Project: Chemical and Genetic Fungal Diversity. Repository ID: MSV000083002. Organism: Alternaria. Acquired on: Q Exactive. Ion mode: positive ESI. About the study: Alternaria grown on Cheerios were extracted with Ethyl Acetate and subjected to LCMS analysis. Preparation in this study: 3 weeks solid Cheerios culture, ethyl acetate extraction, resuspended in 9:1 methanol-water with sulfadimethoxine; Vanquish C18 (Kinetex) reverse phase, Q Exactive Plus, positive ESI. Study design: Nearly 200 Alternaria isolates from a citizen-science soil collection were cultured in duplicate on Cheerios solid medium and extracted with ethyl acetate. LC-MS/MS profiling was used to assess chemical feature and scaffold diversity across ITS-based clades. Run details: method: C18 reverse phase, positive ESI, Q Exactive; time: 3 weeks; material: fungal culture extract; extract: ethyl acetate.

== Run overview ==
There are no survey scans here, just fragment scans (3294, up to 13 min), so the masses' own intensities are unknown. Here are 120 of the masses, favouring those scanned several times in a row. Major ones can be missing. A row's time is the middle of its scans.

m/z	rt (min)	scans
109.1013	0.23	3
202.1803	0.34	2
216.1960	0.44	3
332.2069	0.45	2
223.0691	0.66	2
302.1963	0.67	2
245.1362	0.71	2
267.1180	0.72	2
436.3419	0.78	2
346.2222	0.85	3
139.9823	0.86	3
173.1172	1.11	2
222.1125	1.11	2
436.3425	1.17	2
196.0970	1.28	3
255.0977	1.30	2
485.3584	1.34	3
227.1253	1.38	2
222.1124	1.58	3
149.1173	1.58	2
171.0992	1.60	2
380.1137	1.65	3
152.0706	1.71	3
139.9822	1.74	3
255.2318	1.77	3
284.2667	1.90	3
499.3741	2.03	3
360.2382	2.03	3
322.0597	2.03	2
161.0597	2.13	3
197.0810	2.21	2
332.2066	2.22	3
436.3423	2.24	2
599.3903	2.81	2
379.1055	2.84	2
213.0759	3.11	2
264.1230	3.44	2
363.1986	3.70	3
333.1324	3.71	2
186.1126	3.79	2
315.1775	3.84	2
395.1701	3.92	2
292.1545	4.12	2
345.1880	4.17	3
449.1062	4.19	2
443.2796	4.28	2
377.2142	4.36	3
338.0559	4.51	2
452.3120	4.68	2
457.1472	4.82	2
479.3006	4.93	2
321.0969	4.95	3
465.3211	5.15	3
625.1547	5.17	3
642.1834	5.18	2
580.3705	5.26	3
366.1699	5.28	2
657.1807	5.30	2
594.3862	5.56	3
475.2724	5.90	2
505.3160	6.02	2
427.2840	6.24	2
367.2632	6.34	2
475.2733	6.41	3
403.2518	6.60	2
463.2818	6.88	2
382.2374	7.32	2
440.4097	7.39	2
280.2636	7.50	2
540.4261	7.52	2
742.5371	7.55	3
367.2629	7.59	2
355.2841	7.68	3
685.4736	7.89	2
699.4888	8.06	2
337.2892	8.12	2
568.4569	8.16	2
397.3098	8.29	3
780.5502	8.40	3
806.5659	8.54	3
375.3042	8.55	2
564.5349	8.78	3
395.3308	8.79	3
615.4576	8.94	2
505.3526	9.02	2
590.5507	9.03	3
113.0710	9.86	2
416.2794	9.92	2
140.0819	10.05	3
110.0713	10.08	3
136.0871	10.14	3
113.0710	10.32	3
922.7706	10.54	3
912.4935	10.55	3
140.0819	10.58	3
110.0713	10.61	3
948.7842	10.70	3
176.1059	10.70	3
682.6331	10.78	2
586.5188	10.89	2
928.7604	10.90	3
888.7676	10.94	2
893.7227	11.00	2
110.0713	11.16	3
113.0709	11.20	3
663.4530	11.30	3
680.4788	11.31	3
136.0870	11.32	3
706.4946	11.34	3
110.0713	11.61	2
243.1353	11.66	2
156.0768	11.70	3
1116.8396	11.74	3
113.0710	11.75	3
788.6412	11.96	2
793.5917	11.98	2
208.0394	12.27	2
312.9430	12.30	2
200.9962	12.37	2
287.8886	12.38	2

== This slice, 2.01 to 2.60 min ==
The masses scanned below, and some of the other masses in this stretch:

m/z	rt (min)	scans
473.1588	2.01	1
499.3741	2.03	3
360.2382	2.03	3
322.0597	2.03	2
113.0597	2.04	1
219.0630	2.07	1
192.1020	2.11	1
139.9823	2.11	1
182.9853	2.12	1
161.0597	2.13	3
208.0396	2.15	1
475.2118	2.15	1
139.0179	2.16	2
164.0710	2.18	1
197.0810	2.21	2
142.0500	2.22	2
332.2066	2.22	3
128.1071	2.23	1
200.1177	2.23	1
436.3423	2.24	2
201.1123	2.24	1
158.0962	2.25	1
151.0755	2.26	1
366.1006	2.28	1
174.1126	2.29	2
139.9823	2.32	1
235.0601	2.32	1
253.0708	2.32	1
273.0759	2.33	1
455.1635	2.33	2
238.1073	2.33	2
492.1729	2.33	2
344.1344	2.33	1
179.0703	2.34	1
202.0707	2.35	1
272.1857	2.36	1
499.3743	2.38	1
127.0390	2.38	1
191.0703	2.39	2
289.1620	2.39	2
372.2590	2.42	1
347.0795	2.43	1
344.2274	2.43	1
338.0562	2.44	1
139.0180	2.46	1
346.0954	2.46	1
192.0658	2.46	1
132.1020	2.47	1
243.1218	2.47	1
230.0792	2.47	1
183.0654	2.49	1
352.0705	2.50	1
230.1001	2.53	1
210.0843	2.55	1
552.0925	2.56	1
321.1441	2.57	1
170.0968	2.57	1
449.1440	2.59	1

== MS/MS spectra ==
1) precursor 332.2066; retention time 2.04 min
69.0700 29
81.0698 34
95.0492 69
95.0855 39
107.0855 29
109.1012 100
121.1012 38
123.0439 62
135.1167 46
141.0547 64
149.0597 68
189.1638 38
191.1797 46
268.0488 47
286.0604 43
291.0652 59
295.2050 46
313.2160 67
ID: Ion C16H30NO6+, likely [M+NH4]+ of C16H26O6; structure open.
Assigned peaks: 69.0700 C5H9+ | 81.0698 C6H9+ | 95.0492 C6H7O+ | 95.0855 C7H11+ | 107.0855 C8H11+ | 109.1012 C8H13+ | 121.1012 C9H13+ | 123.0439 C7H7O2+ | 135.1167 C10H15+ | 141.0547 C7H9O3+ | 149.0597 C9H9O2+ | 189.1638 C14H21+ | 191.1797 C14H23+

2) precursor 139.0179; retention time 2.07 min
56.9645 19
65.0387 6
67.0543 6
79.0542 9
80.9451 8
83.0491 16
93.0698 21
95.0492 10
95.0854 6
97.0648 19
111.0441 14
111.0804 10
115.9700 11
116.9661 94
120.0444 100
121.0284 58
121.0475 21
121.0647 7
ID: Small ions: 65.0387 C5H5+.

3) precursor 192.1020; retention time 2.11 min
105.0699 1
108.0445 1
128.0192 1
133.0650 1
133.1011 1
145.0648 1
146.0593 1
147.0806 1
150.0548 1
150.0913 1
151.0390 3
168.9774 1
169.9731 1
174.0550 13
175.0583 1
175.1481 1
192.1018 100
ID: Composition C11H14NO2+; not identified further. A better scan would help confirm this.

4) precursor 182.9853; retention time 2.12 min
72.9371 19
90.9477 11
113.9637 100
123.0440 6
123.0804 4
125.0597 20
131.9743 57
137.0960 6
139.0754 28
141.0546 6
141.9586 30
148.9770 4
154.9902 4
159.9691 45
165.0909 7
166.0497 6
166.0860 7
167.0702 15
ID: Reads as iron adduct ion (FeC5H7N2O2+). A better scan would help confirm this.

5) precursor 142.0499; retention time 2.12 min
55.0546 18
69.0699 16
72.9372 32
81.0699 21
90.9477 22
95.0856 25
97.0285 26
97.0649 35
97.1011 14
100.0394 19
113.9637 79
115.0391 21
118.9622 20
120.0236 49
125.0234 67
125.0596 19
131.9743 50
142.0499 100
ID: Losses from the precursor: NH3 to 125.0234, HCN to 115.0391, C2H2O to 100.0394, CH3NO to 97.0285. Small ions: 125.0234 C6H5O3+, 115.0391 C5H7O3+, 100.0394 C4H6NO2+, 97.0285 C5H5O2+, 55.0546 C4H7+.

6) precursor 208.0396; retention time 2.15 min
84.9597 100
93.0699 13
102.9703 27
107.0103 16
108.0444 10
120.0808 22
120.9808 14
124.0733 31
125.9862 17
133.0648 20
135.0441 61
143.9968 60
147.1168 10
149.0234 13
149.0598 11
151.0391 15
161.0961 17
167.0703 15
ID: Likely inorganic or metal-containing ion. A better scan would help confirm this.

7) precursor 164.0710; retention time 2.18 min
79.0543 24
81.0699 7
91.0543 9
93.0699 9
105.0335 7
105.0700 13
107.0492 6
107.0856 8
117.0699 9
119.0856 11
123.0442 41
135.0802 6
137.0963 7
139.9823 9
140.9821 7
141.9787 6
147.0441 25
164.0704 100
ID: Ion formula probably C9H10NO2+.
Assigned peaks: 79.0543 C6H7+ (loss of C3H3NO2) | 81.0699 C6H9+ (loss of C3HNO2) | 91.0543 C7H7+ (loss of C2H3NO2) | 93.0699 C7H9+ (loss of C2HNO2) | 105.0335 C7H5O+ (loss of C2H5NO) | 105.0700 C8H9+ (loss of CHNO2) | 107.0492 C7H7O+ (loss of C2H3NO) | 123.0442 C7H7O2+ (loss of C2H3N) | 147.0441 C9H7O2+ (loss of NH3) | 164.0704 precursor

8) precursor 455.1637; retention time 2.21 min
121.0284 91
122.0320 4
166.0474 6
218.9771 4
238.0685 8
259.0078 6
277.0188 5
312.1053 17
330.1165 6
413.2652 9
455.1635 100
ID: Candidate ion formulas, none certain: C18H28N2NaO10+ 0.35.

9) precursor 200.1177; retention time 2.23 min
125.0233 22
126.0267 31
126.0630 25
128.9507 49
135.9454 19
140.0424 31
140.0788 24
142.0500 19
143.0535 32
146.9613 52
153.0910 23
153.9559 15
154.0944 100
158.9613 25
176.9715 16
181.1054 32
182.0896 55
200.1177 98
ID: Small ions: 142.0500 C6H8NO3+.

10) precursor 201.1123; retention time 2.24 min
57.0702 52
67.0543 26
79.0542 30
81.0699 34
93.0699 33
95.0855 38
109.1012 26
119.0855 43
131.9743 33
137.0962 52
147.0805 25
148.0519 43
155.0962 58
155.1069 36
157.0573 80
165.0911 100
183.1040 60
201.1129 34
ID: Ion C10H17O4+, likely [M+H]+ of C10H16O4; structure open.
Assigned peaks: 57.0702 C4H9+ | 67.0543 C5H7+ | 79.0542 C6H7+ | 81.0699 C6H9+ | 93.0699 C7H9+ | 95.0855 C7H11+ | 109.1012 C8H13+ (loss of C2H4O4) | 119.0855 C9H11+ | 137.0962 C9H13O+ (loss of CH2O2 + H2O) | 147.0805 C10H11O+ (loss of 3 H2O) | 155.1069 C9H15O2+ (loss of CH2O2) | 165.0911 C10H13O2+ (loss of 2 H2O) | 201.1129 precursor

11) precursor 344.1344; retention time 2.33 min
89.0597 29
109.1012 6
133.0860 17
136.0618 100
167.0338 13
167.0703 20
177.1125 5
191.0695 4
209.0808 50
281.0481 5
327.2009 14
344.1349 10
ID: Ion formula probably C15H22NO8+. Another ion of the same compound would help confirm this.
Assigned peaks: 89.0597 C4H9O2+ | 109.1012 C8H13+ | 133.0860 C6H13O3+ | 167.0338 C8H7O4+ | 167.0703 C9H11O3+ | 177.1125 C8H17O4+ | 191.0695 C11H11O3+ | 209.0808 C11H13O4+ | 344.1349 precursor

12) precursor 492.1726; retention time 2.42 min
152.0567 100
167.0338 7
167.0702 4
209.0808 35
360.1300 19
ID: Ion C21H26N5O9+, likely [M+H]+ of C21H25N5O9; structure open. Likely class: Purine nucleosides.
Assigned peaks: 152.0567 C5H6N5O+ | 167.0338 C8H7O4+ | 167.0702 C9H11O3+ | 209.0808 C11H13O4+ | 360.1300 C16H18N5O5+

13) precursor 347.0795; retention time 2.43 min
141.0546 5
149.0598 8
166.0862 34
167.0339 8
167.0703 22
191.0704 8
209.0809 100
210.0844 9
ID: Ion formula probably C14H19O8S+.
Assigned peaks: 141.0546 C7H9O3+ | 149.0598 C9H9O2+ | 167.0339 C8H7O4+ | 167.0703 C9H11O3+ | 191.0704 C11H11O3+ | 209.0809 C11H13O4+

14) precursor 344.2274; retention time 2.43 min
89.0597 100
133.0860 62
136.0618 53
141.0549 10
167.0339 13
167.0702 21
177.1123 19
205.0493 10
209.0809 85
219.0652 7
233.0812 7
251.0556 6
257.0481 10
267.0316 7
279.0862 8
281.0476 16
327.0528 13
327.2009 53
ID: Tentatively heptaethylene glycol, OCCOCCOCCOCCOCCOCCOCCO (C14H30O8, [M+NH4]+).
Chance of each structure for C14H30O8 [M+NH4]+: heptaethylene glycol, OCCOCCOCCOCCOCCOCCOCCO, p=0.58 | other, p=0.42
Assigned peaks: 89.0597 C4H9O2+ | 133.0860 C6H13O3+ | 141.0549 C7H9O3+ | 167.0702 C9H11O3+ | 177.1123 C8H17O4+ | 327.2009 C14H31O8+ (loss of NH3)

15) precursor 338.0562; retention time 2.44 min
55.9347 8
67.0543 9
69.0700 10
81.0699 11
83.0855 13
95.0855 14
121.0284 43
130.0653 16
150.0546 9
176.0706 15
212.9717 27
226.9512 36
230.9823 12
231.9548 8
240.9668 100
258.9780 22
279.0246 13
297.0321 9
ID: Likely inorganic or metal-containing ion. A better scan would help confirm this.

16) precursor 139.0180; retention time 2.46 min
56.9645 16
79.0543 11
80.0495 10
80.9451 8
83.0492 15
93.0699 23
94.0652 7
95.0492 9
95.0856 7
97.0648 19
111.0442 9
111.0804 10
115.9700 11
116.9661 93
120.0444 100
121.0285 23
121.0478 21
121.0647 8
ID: No annotation.

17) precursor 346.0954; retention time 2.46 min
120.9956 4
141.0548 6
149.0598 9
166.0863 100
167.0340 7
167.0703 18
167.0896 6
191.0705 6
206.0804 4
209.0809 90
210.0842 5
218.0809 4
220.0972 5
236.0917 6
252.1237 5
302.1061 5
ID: Ion formula probably C14H20NO7S+.
Assigned peaks: 120.9956 C3H5O3S+ | 141.0548 C7H9O3+ | 149.0598 C9H9O2+ | 166.0863 C9H12NO2+ | 167.0340 C8H7O4+ | 167.0703 C9H11O3+ | 191.0705 C11H11O3+ | 206.0804 C11H12NO3+ | 209.0809 C11H13O4+ | 218.0809 C12H12NO3+ | 220.0972 C12H14NO3+ | 236.0917 C12H14NO4+ | 252.1237 C13H18NO4+ (loss of CH2O3S) | 302.1061 C13H20NO5S+ (loss of CO2)

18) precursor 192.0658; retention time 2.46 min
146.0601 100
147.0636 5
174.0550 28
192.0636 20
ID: [M+H]+ of C10H9NO3, probably (2-oxo-2,3-dihydro-1H-indol-3-yl)acetic acid, O=C(O)CC1C(O)=Nc2ccccc21. Likely class: Indoles and derivatives.
Chance of each structure for C10H9NO3 [M+H]+: (2-oxo-2,3-dihydro-1H-indol-3-yl)acetic acid, O=C(O)CC1C(O)=Nc2ccccc21, p=0.77 | 4-hydroxy-1,2-dihydroquinoline-2-carboxylic acid, O=C(O)C1C=C(O)c2ccccc2N1, p=0.03 | other, p=0.20
Assigned peaks: 146.0601 C9H8NO+ (loss of CH2O2) | 174.0550 C10H8NO2+ (loss of H2O) | 192.0636 precursor

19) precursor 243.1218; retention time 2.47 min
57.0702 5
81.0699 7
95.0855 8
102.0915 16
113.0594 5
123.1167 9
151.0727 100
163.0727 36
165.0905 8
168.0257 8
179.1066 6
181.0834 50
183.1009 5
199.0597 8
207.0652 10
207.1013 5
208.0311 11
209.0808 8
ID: Ion formula probably C12H19O5+. A better scan would help confirm this. Some main peaks are unassigned, so the spectrum may be mixed.

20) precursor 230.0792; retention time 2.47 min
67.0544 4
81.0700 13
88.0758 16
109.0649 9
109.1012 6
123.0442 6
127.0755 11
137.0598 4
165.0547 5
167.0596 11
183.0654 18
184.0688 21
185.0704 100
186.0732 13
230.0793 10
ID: Ion formula probably C11H13NNaO3+. A better scan would help confirm this.

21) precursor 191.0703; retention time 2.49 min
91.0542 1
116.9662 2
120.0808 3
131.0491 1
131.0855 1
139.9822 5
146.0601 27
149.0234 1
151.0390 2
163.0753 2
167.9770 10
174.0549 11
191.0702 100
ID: Reads as calcium adduct ion (CaC5H15N2O3+).

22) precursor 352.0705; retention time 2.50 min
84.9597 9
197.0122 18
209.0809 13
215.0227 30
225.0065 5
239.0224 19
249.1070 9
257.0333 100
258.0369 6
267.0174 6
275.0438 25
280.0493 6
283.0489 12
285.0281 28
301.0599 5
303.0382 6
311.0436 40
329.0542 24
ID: Likely metal adduct ion.

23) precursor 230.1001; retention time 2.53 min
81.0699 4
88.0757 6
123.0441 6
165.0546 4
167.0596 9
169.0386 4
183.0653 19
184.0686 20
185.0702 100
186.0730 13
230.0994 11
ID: Small ions: 88.0757 C4H10NO+.

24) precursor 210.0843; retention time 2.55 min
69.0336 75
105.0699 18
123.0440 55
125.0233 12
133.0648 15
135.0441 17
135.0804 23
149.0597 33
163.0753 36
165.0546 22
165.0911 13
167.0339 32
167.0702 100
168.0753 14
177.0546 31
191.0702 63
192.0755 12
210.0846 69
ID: Ion C11H13O4+, likely [M+H]+ of C11H12O4; structure open. The selected precursor is its M+1 isotope peak.

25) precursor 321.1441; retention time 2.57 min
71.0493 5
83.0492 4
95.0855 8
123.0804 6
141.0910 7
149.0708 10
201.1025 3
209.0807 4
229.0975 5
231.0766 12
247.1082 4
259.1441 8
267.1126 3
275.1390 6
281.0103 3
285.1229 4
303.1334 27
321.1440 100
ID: Ion formula probably C16H21N2O5+. A better scan would help confirm this.
Assigned peaks: 71.0493 C4H7O+ | 83.0492 C5H7O+ | 95.0855 C7H11+ | 123.0804 C8H11O+ | 141.0910 C8H13O2+ | 149.0708 C8H9N2O+ | 201.1025 C12H13N2O+ | 209.0807 C11H13O4+ | 229.0975 C13H13N2O2+ (loss of C3H8O3) | 231.0766 C12H11N2O3+ (loss of C4H10O2) | 247.1082 C13H15N2O3+ (loss of C3H6O2) | 259.1441 C15H19N2O2+ (loss of CH2O3) | 267.1126 C16H15N2O2+ (loss of 3 H2O) | 275.1390 C15H19N2O3+ (loss of CH2O2) | 285.1229 C16H17N2O3+ (loss of 2 H2O) | 303.1334 C16H19N2O4+ (loss of H2O) | 321.1440 precursor

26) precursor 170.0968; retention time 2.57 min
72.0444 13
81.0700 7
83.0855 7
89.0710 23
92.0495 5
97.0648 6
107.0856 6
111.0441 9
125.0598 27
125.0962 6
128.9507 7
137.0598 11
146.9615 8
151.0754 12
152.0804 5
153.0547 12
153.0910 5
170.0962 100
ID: Ion formula probably C12H12N+. A better scan would help confirm this.

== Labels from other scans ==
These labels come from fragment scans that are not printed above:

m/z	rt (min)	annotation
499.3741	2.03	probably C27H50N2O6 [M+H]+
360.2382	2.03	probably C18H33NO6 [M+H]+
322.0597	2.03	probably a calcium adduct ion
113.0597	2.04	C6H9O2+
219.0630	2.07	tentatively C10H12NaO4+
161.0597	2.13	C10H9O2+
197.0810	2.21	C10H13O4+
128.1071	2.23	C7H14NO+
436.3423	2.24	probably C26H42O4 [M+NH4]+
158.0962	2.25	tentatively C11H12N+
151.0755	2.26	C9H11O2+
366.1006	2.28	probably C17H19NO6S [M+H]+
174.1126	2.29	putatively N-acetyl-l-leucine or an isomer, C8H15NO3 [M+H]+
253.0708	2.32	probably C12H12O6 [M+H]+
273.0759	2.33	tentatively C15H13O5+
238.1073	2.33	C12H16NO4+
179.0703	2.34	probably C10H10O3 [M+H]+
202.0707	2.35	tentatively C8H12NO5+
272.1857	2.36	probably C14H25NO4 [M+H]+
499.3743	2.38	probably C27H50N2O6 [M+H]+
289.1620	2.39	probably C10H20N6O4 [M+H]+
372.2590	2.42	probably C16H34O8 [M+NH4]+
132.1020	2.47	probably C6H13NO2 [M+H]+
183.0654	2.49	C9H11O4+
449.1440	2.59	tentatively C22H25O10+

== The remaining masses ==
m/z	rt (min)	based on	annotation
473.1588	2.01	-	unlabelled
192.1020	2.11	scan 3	probably C11H14NO2+
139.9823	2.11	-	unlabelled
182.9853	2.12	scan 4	probably an iron adduct ion
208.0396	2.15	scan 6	probably an inorganic or metal-containing ion
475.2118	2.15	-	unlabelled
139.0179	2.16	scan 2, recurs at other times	unlabelled (perhaps background, or a peak's tail)
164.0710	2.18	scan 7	tentatively C9H10NO2+
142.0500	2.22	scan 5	unlabelled
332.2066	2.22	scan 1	probably C16H26O6 [M+NH4]+
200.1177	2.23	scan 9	unlabelled
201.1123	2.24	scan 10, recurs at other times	probably C10H16O4 [M+H]+ (perhaps background, or a peak's tail)
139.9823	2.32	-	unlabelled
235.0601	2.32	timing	probably [M+H-H2O]+ of the molecule that gives 253.0708 (C12H12O6)
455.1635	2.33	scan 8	unlabelled
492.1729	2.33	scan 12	probably C21H25N5O9 [M+H]+
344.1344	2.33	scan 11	tentatively C15H22NO8+
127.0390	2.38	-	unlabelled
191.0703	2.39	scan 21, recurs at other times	probably a calcium adduct ion (perhaps background, or a peak's tail)
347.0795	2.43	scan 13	tentatively C14H19O8S+
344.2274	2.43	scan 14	tentatively heptaethylene glycol, C14H30O8 [M+NH4]+, usually a lab contaminant
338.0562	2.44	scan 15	probably an inorganic or metal-containing ion
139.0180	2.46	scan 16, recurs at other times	unlabelled (perhaps background, or a peak's tail)
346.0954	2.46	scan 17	tentatively C14H20NO7S+
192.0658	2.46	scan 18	likely (2-oxo-2,3-dihydro-1H-indol-3-yl)acetic acid, C10H9NO3 [M+H]+
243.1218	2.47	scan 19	tentatively C12H19O5+ (the spectrum may be mixed)
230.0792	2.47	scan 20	tentatively C11H13NNaO3+
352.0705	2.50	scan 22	probably a metal adduct ion
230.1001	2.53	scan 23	unlabelled
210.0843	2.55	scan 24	perhaps an isotope peak of C11H13O4+
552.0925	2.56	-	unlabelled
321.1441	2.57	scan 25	tentatively C16H21N2O5+
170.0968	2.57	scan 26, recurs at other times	tentatively C12H12N+ (perhaps background, or a peak's tail)

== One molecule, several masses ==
- At 2.32 min, 2 masses probably come from one molecule, C12H12O6: 253.0708 [M+H]+ and 235.0601 [M+H-H2O]+.